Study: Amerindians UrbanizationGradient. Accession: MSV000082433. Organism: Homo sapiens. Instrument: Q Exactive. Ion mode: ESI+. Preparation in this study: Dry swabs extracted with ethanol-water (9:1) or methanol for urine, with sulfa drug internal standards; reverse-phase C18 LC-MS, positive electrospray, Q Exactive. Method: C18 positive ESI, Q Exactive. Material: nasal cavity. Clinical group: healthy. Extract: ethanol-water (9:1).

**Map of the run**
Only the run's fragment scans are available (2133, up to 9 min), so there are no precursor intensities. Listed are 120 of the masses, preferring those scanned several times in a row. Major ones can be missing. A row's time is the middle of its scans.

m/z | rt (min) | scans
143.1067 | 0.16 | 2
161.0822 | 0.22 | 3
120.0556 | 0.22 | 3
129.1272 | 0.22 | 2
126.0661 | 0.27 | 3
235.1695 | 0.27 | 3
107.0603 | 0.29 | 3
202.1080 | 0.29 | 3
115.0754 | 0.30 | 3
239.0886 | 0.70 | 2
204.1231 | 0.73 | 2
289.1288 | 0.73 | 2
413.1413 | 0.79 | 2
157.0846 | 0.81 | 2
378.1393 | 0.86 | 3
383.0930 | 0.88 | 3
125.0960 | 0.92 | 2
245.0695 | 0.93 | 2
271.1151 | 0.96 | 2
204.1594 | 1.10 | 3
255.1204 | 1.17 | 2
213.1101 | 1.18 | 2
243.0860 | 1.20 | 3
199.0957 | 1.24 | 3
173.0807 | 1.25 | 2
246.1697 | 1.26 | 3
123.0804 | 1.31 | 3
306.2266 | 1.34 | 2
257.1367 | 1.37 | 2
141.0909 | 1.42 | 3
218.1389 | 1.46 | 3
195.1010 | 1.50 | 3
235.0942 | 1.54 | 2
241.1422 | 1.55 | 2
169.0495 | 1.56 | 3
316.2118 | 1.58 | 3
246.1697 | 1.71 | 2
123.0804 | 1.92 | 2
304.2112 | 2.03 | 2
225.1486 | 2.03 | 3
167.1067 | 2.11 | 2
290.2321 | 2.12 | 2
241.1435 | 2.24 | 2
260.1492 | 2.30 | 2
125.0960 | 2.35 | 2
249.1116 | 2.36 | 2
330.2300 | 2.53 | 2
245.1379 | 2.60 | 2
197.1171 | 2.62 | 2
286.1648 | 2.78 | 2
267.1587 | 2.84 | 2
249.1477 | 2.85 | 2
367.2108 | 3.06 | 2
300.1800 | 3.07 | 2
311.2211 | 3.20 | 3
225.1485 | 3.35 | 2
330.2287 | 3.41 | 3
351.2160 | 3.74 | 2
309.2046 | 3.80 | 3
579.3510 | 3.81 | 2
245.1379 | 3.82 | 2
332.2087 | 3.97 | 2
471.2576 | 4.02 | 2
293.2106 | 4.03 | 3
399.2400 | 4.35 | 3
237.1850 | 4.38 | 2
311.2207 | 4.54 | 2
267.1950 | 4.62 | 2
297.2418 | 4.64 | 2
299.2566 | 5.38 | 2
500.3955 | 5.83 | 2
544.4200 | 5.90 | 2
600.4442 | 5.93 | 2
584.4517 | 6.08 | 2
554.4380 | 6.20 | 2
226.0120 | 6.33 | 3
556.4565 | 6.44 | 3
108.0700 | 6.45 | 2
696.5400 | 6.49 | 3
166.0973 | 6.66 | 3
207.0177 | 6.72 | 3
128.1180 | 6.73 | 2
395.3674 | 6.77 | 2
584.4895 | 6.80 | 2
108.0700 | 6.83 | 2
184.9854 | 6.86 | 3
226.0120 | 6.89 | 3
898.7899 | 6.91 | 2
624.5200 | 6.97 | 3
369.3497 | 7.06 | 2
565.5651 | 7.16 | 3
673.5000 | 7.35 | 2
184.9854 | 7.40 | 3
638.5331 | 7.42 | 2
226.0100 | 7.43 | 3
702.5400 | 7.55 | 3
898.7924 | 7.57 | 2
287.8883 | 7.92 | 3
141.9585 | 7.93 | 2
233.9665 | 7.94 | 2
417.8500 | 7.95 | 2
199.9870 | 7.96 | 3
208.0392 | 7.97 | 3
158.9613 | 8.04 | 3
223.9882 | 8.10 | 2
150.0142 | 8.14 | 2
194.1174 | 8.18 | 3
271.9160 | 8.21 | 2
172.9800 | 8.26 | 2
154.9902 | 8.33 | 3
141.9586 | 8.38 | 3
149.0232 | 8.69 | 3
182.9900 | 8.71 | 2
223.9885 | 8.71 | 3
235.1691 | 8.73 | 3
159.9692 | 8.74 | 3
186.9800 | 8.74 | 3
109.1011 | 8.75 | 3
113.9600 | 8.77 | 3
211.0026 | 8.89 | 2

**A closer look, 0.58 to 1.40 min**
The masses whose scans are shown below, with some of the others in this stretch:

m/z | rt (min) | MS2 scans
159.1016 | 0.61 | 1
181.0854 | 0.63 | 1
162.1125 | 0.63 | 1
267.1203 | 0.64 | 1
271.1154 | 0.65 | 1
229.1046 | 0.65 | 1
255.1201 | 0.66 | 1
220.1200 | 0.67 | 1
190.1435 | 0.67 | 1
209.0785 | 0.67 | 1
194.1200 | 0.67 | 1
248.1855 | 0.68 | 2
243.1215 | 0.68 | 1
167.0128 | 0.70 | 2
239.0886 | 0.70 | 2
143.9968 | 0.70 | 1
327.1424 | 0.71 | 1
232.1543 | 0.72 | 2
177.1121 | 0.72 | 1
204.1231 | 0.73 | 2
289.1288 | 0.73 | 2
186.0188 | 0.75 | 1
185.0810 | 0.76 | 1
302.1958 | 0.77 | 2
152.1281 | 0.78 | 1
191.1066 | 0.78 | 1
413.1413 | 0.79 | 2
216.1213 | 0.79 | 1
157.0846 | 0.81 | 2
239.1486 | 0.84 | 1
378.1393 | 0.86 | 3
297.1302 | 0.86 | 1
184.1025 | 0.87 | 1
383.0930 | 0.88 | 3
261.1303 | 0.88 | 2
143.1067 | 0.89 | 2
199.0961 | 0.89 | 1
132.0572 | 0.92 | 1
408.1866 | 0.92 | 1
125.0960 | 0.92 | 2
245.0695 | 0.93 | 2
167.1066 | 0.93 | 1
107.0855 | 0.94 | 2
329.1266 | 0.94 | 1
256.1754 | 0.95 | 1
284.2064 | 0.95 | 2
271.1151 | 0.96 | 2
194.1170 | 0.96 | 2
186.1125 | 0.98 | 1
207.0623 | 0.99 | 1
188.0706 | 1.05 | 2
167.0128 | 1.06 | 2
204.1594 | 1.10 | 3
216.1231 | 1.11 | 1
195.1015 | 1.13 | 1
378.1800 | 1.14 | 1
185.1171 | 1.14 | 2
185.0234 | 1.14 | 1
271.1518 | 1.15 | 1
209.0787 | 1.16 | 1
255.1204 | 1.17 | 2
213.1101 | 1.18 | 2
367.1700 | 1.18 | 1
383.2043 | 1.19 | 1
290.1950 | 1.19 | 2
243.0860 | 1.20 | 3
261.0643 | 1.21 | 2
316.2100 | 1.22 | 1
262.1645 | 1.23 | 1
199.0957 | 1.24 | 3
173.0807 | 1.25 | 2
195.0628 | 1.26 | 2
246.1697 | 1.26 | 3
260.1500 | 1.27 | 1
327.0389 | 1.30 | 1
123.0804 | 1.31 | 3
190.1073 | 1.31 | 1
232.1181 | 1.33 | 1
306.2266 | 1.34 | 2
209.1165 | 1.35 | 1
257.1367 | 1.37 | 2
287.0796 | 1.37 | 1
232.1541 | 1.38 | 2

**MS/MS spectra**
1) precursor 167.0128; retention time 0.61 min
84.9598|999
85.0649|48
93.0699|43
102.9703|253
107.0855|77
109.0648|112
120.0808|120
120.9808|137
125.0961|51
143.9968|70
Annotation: Reads as inorganic or metal-containing ion. (p = 0.80)

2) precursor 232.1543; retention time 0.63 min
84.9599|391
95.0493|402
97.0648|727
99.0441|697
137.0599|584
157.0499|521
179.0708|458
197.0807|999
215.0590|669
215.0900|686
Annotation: Composition C11H22NO4+; not identified further. (p = 0.93).
Fragment ions: m/z 137.0599 C8H9O2+ | m/z 99.0441 C5H7O2+ | m/z 97.0648 C6H9O+ | m/z 95.0493 C6H7O+

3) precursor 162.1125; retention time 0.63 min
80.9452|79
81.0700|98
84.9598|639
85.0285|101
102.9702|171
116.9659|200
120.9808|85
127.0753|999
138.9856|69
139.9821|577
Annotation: C7H16NO3+; most likely C7H12O3 as [M+NH4]+. No structure assigned. Some main peaks are unassigned, so the spectrum may be mixed.

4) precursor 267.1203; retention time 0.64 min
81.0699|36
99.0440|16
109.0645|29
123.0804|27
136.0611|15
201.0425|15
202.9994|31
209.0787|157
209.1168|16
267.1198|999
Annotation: Best ion formula, uncertain: C12H20NaO5+. (p = 0.69).
Fragment ions: m/z 267.1198 C12H20NaO5+ (precursor) | m/z 209.1168 C12H17O3+ | m/z 209.0787 C9H14NaO4+ (C3H6O lost) | m/z 109.0645 C7H9O+ | m/z 99.0440 C5H7O2+ | m/z 81.0699 C6H9+

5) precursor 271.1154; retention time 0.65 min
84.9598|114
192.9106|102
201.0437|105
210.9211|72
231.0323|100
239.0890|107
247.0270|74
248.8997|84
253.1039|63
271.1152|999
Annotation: C11H20NaO6+; most likely C11H20O6 as [M+Na]+. No structure assigned.

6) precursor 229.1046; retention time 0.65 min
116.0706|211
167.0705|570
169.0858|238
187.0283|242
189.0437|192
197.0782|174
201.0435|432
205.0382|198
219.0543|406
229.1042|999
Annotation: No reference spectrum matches. No formula scored well. Losses from the precursor: CH4O to 197.0782.

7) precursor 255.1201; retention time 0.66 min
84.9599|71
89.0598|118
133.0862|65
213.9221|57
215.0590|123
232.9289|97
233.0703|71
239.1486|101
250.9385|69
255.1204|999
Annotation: C11H20NaO5+; most likely C11H20O5 as [M+Na]+. No structure assigned.

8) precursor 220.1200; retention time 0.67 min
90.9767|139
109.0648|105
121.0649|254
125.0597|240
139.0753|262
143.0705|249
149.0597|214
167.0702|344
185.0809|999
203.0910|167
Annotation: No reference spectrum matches. No formula scored well.

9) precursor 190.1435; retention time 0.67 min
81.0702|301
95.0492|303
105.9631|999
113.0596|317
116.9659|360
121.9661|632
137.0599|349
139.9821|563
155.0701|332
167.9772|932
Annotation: Composition C9H20NO3+; not identified further. A better scan would help confirm this. Some main peaks are unassigned, so the spectrum may be mixed.

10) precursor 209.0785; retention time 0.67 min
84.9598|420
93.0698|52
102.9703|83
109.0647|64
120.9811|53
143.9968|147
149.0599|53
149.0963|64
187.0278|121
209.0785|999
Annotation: Composition C9H14NaO4+; not identified further. Another ion of the same compound would help confirm this.

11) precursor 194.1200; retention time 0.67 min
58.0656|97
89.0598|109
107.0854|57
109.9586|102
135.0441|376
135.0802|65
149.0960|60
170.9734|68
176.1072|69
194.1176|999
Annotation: C11H16NO2+; most likely C11H15NO2 as [M+H]+. No structure assigned. (p = 0.80).
Fragment ions: m/z 194.1176 C11H16NO2+ (precursor) | m/z 176.1072 C11H14NO+ (H2O lost) | m/z 149.0960 C10H13O+ (CH3NO lost) | m/z 135.0441 C8H7O2+ (C3H9N lost) | m/z 107.0854 C8H11+ (C3H5NO2 lost) | m/z 58.0656 C3H8N+

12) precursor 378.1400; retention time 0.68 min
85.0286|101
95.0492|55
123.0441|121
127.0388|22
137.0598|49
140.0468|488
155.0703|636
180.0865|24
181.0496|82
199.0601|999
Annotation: Glucosyringic acid, COc1cc(C(=O)O)cc(OC)c1OC1OC(CO)C(O)C(O)C1O or a close isomer (C15H20O10, [M+NH4]+). (p = 0.94). Likely class: Tannins.
Ranked candidates for C15H20O10 [M+NH4]+: Glucosyringic acid, COc1cc(C(=O)O)cc(OC)c1OC1OC(CO)C(O)C(O)C1O (0.40) | Benzoic acid + 1O, 2MeO, O-Hex, COc1cc(C(=O)OC2OC(CO)C(O)C(O)C2O)cc(OC)c1O (0.12) | none of these (0.48)
Fragment ions: m/z 199.0601 C9H11O5+ | m/z 181.0496 C9H9O4+ | m/z 155.0703 C8H11O3+ | m/z 140.0468 C7H8O3+• | m/z 137.0598 C8H9O2+ | m/z 123.0441 C7H7O2+ | m/z 95.0492 C6H7O+ | m/z 85.0286 C4H5O2+

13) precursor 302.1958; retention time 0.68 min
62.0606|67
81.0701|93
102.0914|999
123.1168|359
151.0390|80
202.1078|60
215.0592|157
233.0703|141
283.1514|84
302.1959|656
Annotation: Tentatively CC1(C)CC(OC(=O)CCC(=O)O)CC(C)(C)N1CCO (C15H27NO5, [M+H]+). (p = 0.61).
Ranked candidates for C15H27NO5 [M+H]+: CC1(C)CC(OC(=O)CCC(=O)O)CC(C)(C)N1CCO (0.61) | CC1(C)CC(O)CC(C)(C)N1CCOC(=O)CCC(=O)O (0.05) | CCON1C(C)(C)CC(OC(=O)CCC(=O)O)CC1(C)C (0.04) | CC(O)N1C(C)(C)CC(OC(=O)CCC(=O)O)CC1(C)C (0.03) | none of these (0.27)
Fragment ions: m/z 302.1959 C15H28NO5+ (precursor) | m/z 202.1078 C9H16NO4+ | m/z 151.0390 C8H7O3+ | m/z 123.1168 C9H15+ | m/z 102.0914 C5H12NO+ | m/z 81.0701 C6H9+ | m/z 62.0606 C2H8NO+

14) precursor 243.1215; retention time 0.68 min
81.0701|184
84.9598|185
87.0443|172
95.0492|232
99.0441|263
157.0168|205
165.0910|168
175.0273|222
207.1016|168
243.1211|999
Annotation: Best ion formula, uncertain: C12H19O5+. A better scan would help confirm this. (p = 0.76).
Fragment ions: m/z 243.1211 C12H19O5+ (precursor) | m/z 207.1016 C12H15O3+ (2 H2O lost) | m/z 165.0910 C10H13O2+ (C2H6O3 lost) | m/z 99.0441 C5H7O2+ | m/z 95.0492 C6H7O+ | m/z 87.0443 C4H7O2+ | m/z 81.0701 C6H9+

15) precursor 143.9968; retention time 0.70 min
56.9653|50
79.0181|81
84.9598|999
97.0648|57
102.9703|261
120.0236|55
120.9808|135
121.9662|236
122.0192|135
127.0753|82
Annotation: Reads as inorganic or metal-containing ion. (p = 0.80)

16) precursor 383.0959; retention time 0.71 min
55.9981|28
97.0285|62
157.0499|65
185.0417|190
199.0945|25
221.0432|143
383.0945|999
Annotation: Elutes with scan 12, and together they fit one molecule, C15H20O10, as [M+NH4]+ there and [M+Na]+ here. That would make the ion C15H20NaO10+.
Fragment ions: m/z 383.0945 C15H20NaO10+ (precursor) | m/z 221.0432 C9H10NaO5+ | m/z 199.0945 C8H16NaO4+ | m/z 185.0417 C6H10NaO5+ | m/z 157.0499 C7H9O4+ | m/z 97.0285 C5H5O2+

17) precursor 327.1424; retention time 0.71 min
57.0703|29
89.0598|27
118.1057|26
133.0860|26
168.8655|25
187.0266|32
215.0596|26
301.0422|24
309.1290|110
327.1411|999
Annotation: Best ion formula, uncertain: C14H24NaO7+. The call may need more than this one scan.

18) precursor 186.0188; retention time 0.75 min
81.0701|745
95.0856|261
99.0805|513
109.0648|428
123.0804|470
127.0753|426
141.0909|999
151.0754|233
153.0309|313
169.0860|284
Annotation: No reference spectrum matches. No formula scored well.

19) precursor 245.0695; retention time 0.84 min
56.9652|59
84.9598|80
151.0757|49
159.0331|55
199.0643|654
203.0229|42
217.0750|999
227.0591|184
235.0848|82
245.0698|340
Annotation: Reads as metal adduct ion. (p = 0.85)

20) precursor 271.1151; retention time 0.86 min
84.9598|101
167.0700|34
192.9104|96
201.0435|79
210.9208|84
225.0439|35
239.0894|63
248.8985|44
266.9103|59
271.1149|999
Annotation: Best ion formula, uncertain: C11H20NaO6+. A better scan would help confirm this.

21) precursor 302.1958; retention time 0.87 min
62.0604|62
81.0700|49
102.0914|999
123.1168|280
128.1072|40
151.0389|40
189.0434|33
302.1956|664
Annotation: Tentatively CC1(C)CC(OC(=O)CCC(=O)O)CC(C)(C)N1CCO (C15H27NO5, [M+H]+). (p = 0.65).
Ranked candidates for C15H27NO5 [M+H]+: CC1(C)CC(OC(=O)CCC(=O)O)CC(C)(C)N1CCO (0.65) | CC1(C)CC(O)CC(C)(C)N1CCOC(=O)CCC(=O)O (0.05) | CCON1C(C)(C)CC(OC(=O)CCC(=O)O)CC1(C)C (0.04) | CC(O)N1C(C)(C)CC(OC(=O)CCC(=O)O)CC1(C)C (0.03) | none of these (0.23)
Fragment ions: m/z 302.1956 C15H28NO5+ (precursor) | m/z 123.1168 C9H15+ | m/z 102.0914 C5H12NO+ | m/z 81.0700 C6H9+ | m/z 62.0604 C2H8NO+

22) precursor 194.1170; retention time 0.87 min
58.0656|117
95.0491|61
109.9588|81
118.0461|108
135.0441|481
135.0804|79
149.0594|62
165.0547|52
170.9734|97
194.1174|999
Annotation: C11H16NO2+; most likely C11H15NO2 as [M+H]+. No structure assigned. (p = 0.81).
Fragment ions: m/z 194.1174 C11H16NO2+ (precursor) | m/z 149.0594 C9H9O2+ (C2H7N lost) | m/z 135.0441 C8H7O2+ (C3H9N lost) | m/z 95.0491 C6H7O+ (C5H9NO lost) | m/z 58.0656 C3H8N+

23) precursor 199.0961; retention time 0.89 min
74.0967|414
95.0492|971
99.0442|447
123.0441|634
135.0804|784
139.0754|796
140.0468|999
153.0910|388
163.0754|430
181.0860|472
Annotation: C10H15O4+; most likely C10H14O4 as [M+H]+. No structure assigned. A better scan would help confirm this. (p = 0.90).
Fragment ions: m/z 181.0860 C10H13O3+ (H2O lost) | m/z 163.0754 C10H11O2+ (2 H2O lost) | m/z 153.0910 C9H13O2+ (CH2O2 lost) | m/z 140.0468 C7H8O3+• | m/z 139.0754 C8H11O2+ (C2H4O2 lost) | m/z 123.0441 C7H7O2+ (C3H8O2 lost) | m/z 99.0442 C5H7O2+ | m/z 95.0492 C6H7O+

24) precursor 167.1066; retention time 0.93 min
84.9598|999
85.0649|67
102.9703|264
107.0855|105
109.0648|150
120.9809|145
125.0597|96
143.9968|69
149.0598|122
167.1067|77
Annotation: C10H15O2+; most likely C10H14O2 as [M+H]+. No structure assigned. Some main peaks are unassigned, so the spectrum may be mixed.

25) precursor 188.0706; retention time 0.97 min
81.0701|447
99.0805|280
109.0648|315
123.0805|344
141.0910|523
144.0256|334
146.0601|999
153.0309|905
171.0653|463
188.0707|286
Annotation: Composition C11H10NO2+; not identified further.

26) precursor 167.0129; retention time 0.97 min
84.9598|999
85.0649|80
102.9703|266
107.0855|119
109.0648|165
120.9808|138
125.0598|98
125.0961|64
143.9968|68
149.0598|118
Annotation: Reads as calcium adduct ion (CaC5H7N2O2+). A better scan would help confirm this. (p = 0.87)

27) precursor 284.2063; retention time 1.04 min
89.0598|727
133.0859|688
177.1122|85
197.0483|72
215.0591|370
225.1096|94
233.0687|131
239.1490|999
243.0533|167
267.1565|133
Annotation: C12H30NO6+; most likely C12H26O6 as [M+NH4]+. No structure assigned. (p = 0.86). Likely class: Organooxygen compounds.
Ranked candidates for C12H26O6 [M+NH4]+: 3,6,9,12,15-Pentaoxaheptadecan-1-ol, CCOCCOCCOCCOCCOCCO (0.30) | none of these (0.70)
Fragment ions: m/z 239.1490 C10H23O6+ (C2H7N lost) | m/z 89.0598 C4H9O2+

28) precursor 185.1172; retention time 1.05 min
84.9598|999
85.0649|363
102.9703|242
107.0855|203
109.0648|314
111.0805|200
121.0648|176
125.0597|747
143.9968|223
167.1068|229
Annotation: C10H17O3+; most likely C10H16O3 as [M+H]+. No structure assigned. (p = 0.85).
Fragment ions: m/z 167.1068 C10H15O2+ (H2O lost) | m/z 125.0597 C7H9O2+ (C3H8O lost) | m/z 121.0648 C8H9O+ | m/z 111.0805 C7H11O+ (C3H6O2 lost) | m/z 109.0648 C7H9O+ (C3H8O2 lost) | m/z 107.0855 C8H11+ (C2H6O3 lost) | m/z 85.0649 C5H9O+

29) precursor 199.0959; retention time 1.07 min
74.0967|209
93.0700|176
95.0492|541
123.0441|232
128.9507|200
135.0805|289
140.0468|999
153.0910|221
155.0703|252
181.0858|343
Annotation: Composition C10H15O4+; not identified further. A better scan would help confirm this. (p = 0.97).
Fragment ions: m/z 181.0858 C10H13O3+ (H2O lost) | m/z 155.0703 C8H11O3+ (C2H4O lost) | m/z 153.0910 C9H13O2+ (CH2O2 lost) | m/z 140.0468 C7H8O3+• | m/z 123.0441 C7H7O2+ (C3H8O2 lost) | m/z 95.0492 C6H7O+ | m/z 93.0700 C7H9+

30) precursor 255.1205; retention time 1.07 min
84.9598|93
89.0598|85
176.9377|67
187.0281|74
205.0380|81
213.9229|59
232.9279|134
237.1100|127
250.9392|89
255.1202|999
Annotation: Best ion formula, uncertain: C11H20NaO5+.

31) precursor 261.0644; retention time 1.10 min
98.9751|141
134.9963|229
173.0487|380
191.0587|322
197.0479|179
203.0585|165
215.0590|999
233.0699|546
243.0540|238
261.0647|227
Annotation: Reads as metal adduct ion. (p = 0.63)

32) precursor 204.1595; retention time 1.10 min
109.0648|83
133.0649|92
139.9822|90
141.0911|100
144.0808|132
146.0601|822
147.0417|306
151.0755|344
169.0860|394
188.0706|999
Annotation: Best ion formula, uncertain: C10H22NO3+. Some main peaks are unassigned, so the spectrum may be mixed.

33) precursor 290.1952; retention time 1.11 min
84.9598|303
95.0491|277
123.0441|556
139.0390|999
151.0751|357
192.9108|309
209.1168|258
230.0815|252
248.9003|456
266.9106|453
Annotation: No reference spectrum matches. No formula scored well.

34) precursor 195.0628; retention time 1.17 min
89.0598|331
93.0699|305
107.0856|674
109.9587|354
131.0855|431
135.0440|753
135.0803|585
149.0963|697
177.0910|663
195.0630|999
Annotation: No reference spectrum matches. No formula scored well. By mass alone: 93.0699 C7H9+, 89.0598 C4H9O2+.

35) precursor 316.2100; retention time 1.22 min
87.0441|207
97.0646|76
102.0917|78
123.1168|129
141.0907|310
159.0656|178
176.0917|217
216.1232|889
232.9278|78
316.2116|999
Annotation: C16H30NO5+; most likely C16H29NO5 as [M+H]+. No structure assigned. (p = 0.71).
Ranked candidates for C16H29NO5 [M+H]+: COC(=O)CCC(=O)OCCN1C(C)(C)CC(O)CC1(C)C (0.20) | C=C(CC(=O)OC)OOCCN1C(C)(C)CC(O)CC1(C)C (0.11) | none of these (0.69)
Fragment ions: m/z 316.2116 C16H30NO5+ (precursor) | m/z 216.1232 C10H18NO4+ | m/z 176.0917 C7H14NO4+ | m/z 159.0656 C7H11O4+ | m/z 141.0907 C8H13O2+ | m/z 123.1168 C9H15+ | m/z 102.0917 C5H12NO+ | m/z 97.0646 C6H9O+ | m/z 87.0441 C4H7O2+

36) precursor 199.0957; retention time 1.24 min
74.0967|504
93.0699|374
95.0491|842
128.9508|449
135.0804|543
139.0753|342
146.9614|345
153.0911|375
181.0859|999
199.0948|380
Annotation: C10H15O4+; most likely C10H14O4 as [M+H]+. No structure assigned. (p = 0.89).
Fragment ions: m/z 199.0948 C10H15O4+ (precursor) | m/z 181.0859 C10H13O3+ (H2O lost) | m/z 153.0911 C9H13O2+ (CH2O2 lost) | m/z 139.0753 C8H11O2+ (C2H4O2 lost) | m/z 95.0491 C6H7O+ | m/z 93.0699 C7H9+

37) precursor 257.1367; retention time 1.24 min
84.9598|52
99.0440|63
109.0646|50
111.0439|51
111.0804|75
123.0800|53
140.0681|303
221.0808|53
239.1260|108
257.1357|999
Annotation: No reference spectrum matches. No formula scored well. Losses from the precursor: H2O to 239.1260.

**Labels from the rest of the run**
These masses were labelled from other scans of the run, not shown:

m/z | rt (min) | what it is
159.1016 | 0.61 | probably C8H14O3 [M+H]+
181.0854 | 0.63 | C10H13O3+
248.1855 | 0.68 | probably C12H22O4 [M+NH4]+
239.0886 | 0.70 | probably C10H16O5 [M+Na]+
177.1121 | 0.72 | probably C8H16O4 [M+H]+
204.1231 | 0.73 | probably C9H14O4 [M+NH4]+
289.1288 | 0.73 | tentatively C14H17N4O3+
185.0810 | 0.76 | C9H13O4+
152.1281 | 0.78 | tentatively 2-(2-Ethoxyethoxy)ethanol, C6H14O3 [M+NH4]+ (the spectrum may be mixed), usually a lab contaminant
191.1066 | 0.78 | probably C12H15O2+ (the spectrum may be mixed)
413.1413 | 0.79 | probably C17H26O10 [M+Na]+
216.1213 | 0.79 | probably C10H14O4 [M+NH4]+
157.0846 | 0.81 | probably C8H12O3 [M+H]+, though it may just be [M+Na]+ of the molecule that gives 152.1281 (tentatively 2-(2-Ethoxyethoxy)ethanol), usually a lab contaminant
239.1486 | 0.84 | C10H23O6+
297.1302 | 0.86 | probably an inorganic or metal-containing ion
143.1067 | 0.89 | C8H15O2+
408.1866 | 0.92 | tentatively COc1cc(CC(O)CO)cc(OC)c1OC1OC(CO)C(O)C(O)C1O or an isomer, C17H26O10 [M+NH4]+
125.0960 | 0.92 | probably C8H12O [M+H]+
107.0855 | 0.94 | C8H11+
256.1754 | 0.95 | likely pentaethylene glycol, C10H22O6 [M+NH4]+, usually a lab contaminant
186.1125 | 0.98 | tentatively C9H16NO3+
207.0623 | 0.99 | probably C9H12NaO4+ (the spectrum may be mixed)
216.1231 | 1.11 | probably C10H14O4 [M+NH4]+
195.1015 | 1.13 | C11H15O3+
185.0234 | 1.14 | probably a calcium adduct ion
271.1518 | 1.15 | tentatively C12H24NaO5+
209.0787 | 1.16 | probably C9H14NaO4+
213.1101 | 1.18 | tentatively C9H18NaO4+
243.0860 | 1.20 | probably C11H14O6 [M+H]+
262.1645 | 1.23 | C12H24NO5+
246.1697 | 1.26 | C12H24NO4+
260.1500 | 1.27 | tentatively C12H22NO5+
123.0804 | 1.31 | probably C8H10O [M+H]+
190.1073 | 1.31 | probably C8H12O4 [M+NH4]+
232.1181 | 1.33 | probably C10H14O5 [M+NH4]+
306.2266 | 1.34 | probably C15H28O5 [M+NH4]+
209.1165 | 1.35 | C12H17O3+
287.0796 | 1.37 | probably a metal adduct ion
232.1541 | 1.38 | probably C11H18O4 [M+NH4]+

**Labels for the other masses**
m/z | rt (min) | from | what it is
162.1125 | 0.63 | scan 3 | probably C7H12O3 [M+NH4]+ (the spectrum may be mixed)
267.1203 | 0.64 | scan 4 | tentatively C12H20NaO5+
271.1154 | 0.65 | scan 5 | probably C11H20O6 [M+Na]+
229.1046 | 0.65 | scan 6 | unlabelled
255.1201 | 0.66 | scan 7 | probably C11H20O5 [M+Na]+
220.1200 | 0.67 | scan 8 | unlabelled
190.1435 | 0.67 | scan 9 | probably C9H20NO3+ (the spectrum may be mixed)
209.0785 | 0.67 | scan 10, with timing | probably [M+Na]+ of the molecule that gives 204.1231 (C9H14O4)
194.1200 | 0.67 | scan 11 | probably C11H15NO2 [M+H]+
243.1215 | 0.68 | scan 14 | tentatively C12H19O5+
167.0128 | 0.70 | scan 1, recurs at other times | probably an inorganic or metal-containing ion (perhaps background, or a peak's tail)
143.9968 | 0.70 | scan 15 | probably an inorganic or metal-containing ion
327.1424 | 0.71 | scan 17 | tentatively C14H24NaO7+
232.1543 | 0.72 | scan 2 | C11H22NO4+
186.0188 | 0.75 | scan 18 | unlabelled
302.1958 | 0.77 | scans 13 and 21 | tentatively CC1(C)CC(OC(=O)CCC(=O)O)CC(C)(C)N1CCO, C15H27NO5 [M+H]+, usually a lab contaminant
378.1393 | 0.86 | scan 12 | Glucosyringic acid or an isomer, C15H20O10 [M+NH4]+
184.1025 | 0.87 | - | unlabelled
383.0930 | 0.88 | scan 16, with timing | probably [M+Na]+ of the molecule that gives 378.1393 (Glucosyringic acid or an isomer)
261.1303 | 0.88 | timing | probably [M+Na]+ of the molecule that gives 256.1754 (likely pentaethylene glycol), usually a lab contaminant
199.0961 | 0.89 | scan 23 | probably C10H14O4 [M+H]+
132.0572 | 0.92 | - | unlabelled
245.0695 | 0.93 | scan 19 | probably a metal adduct ion
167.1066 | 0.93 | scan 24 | probably C10H14O2 [M+H]+ (the spectrum may be mixed)
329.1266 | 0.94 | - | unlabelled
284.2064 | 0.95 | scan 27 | probably C12H26O6 [M+NH4]+
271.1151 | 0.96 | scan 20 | tentatively C11H20NaO6+
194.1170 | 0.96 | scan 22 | probably C11H15NO2 [M+H]+
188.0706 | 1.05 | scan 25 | probably C11H10NO2+
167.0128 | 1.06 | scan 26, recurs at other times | probably a calcium adduct ion (perhaps background, or a peak's tail)
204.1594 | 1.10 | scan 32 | tentatively C10H22NO3+ (the spectrum may be mixed)
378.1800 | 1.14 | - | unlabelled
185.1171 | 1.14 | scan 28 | probably C10H16O3 [M+H]+
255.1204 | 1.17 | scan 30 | tentatively C11H20NaO5+
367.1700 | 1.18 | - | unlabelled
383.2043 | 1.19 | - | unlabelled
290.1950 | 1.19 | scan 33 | unlabelled
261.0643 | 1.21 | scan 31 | probably a metal adduct ion
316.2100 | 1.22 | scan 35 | probably C16H29NO5 [M+H]+
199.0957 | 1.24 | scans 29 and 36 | probably C10H14O4 [M+H]+
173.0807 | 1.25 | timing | probably [M+H]+ of the molecule that gives 190.1073 (C8H12O4)
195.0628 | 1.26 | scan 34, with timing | probably [M+Na]+ of the molecule that gives 190.1073 (C8H12O4)
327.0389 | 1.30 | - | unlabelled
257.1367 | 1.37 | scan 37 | unlabelled

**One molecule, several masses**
- At 0.73 min, 2 masses probably come from one molecule, C9H14O4: 204.1231 [M+NH4]+ and 209.0785 [M+Na]+.
- At 0.86 min, 2 masses probably come from one molecule, Glucosyringic acid or an isomer (C15H20O10): 378.1393 [M+NH4]+ and 383.0930 [M+Na]+.
- At 0.95 min, 2 masses probably come from one molecule, likely pentaethylene glycol (C10H22O6), usually a lab contaminant: 256.1754 [M+NH4]+ and 261.1303 [M+Na]+.
- At 1.31 min, 3 masses probably come from one molecule, C8H12O4: 190.1073 [M+NH4]+, 173.0807 [M+H]+ and 195.0628 [M+Na]+.